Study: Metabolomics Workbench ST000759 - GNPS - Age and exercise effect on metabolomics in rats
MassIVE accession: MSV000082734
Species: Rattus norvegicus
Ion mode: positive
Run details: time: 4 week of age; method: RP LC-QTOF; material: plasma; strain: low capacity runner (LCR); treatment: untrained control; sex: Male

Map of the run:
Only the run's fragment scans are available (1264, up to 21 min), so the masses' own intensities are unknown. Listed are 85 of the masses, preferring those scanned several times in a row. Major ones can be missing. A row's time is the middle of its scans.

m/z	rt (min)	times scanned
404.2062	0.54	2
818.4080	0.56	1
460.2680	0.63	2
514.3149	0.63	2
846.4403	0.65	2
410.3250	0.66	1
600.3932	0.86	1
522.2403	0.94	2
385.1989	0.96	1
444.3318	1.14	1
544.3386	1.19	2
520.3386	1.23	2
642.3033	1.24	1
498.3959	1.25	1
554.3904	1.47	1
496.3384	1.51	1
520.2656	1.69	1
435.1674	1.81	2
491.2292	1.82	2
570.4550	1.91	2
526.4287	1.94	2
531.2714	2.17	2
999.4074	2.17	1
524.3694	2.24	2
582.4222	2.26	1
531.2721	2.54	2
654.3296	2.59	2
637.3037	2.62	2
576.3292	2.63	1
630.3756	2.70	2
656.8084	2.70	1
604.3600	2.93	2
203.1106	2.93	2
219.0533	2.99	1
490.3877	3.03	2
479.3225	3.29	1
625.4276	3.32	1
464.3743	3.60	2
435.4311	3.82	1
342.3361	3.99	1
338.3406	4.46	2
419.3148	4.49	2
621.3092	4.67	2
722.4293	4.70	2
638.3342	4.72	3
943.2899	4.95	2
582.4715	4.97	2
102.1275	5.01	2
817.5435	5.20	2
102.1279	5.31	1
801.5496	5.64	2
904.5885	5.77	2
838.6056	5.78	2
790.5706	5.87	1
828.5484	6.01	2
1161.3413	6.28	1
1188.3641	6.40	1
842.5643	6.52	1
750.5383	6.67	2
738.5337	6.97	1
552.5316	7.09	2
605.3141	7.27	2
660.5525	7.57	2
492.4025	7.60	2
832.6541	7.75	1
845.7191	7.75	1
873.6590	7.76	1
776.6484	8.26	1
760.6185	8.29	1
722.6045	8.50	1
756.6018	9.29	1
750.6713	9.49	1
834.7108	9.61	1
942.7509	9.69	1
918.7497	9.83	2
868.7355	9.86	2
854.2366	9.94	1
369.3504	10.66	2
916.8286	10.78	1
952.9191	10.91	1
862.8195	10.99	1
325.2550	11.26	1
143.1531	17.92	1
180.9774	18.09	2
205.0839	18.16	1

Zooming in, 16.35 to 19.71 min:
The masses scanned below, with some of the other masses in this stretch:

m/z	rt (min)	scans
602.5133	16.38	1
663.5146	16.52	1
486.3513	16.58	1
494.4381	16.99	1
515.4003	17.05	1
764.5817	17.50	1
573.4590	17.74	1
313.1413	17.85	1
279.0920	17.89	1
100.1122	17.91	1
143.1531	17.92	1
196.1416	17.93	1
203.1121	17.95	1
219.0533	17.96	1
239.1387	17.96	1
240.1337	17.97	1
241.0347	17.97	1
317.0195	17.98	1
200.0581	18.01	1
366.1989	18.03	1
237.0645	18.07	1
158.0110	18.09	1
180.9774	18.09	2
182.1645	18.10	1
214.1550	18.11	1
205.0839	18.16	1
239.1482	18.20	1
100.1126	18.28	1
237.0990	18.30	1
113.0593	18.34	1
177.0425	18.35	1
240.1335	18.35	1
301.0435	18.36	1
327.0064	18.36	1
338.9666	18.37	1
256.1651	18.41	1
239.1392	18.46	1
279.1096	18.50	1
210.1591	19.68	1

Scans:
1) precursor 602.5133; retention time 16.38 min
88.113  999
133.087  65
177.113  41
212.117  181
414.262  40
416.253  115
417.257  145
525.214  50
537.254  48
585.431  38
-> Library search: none. Formula candidates: C38H68NO4+ 0.45. Low-mass fragments fit 88.113 C5H14N+.

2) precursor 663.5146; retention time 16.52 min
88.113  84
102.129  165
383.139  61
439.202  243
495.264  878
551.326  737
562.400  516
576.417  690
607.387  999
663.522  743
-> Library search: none. No formula scored well. Low-mass fragments fit 102.129 C6H16N+, 88.113 C5H14N+.

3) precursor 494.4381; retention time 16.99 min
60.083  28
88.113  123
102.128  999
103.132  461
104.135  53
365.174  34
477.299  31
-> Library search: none. No formula scored well. Low-mass fragments fit 102.128 C6H16N+, 88.113 C5H14N+.

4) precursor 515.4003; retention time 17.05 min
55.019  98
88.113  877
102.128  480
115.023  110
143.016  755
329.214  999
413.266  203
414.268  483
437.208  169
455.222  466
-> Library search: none. No formula scored well. Low-mass fragments fit 102.128 C6H16N+, 88.113 C5H14N+.

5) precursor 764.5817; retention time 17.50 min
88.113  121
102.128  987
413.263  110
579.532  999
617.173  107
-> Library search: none. No formula scored well. Low-mass fragments fit 102.128 C6H16N+, 88.113 C5H14N+.

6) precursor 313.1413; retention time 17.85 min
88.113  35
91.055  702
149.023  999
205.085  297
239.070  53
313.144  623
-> Likely Benzyl butyl phthalate, CCCCOC(=O)c1ccccc1C(=O)OCc1ccccc1 or a close isomer (C19H20O4, [M+H]+). Likely class: Benzene and substituted derivatives.
Fragment ions: 313.144: C19H21O4+ precursor; 239.070: C15H11O3+ (C4H10O lost); 205.085: C12H13O3+ (C7H8O lost); 149.023: C8H5O3+ (C11H16O lost); 91.055: C7H7+
Candidates for C19H20O4 [M+H]+, with the chance of each: 45% Benzyl butyl phthalate, CCCCOC(=O)c1ccccc1C(=O)OCc1ccccc1; 55% other

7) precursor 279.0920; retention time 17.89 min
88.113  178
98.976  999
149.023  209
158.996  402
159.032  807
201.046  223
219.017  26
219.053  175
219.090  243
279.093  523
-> Likely metal adduct ion.

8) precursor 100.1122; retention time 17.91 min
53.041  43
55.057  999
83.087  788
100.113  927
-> Ion formula C6H14N+; adduct and structure open.

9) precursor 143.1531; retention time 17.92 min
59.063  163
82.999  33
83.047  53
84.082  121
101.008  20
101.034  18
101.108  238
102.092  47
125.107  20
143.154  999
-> Tentative composition C8H19N2+. The call may need more than this one scan.

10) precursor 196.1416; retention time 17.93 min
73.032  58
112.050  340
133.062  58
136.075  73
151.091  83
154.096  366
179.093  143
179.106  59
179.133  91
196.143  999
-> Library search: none. No formula scored well. Neutral losses: C3H6 to 154.096.

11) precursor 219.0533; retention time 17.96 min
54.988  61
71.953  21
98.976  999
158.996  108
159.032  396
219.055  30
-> Likely metal adduct ion.

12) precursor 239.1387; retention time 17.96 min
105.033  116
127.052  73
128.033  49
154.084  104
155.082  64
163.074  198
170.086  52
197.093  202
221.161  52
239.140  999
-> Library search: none. No formula scored well. Neutral losses: C3H6 to 197.093.

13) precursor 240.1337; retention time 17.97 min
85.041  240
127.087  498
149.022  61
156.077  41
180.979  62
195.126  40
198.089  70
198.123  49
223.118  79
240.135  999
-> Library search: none. No formula scored well. Neutral losses: C3H6 to 198.089.

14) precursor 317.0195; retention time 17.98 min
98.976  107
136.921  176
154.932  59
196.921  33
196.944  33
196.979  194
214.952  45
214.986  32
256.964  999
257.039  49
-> Likely inorganic or metal-containing ion.

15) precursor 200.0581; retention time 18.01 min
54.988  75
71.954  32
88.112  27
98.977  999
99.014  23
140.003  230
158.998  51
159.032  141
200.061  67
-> Reads as calcium adduct ion (CaC7H14NO3+).

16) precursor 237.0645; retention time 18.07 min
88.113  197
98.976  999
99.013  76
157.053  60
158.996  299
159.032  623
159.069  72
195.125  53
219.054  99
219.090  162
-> Likely metal adduct ion.

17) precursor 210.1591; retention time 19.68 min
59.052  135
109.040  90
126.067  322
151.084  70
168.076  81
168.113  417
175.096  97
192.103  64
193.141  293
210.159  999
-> Tentative composition C11H20N3O+. The call may need more than this one scan.

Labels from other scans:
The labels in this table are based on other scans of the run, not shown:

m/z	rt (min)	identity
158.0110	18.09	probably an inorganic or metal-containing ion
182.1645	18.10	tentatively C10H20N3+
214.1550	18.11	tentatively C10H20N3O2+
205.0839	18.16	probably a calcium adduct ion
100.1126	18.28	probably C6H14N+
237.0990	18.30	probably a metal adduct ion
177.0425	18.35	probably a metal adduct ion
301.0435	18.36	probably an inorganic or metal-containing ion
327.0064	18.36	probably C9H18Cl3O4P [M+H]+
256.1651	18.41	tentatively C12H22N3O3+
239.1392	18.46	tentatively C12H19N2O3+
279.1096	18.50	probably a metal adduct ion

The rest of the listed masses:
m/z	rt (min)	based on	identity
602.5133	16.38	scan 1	unknown
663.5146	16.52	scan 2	unknown
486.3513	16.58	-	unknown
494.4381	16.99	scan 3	unknown
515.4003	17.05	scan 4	unknown
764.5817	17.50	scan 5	unknown
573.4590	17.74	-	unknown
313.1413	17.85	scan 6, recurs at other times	likely Benzyl butyl phthalate or an isomer, C19H20O4 [M+H]+, usually a lab contaminant (perhaps background, or a peak's tail)
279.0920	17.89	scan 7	probably a metal adduct ion
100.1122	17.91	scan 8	probably C6H14N+
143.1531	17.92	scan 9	tentatively C8H19N2+
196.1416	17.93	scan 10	unknown
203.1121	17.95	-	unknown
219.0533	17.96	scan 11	probably a metal adduct ion
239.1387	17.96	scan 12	unknown
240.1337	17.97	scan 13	unknown
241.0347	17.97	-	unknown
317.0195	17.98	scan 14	probably an inorganic or metal-containing ion
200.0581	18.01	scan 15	probably a calcium adduct ion
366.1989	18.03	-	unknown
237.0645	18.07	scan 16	probably a metal adduct ion
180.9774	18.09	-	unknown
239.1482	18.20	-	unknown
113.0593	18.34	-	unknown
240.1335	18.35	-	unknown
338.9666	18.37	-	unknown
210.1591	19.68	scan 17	tentatively C11H20N3O+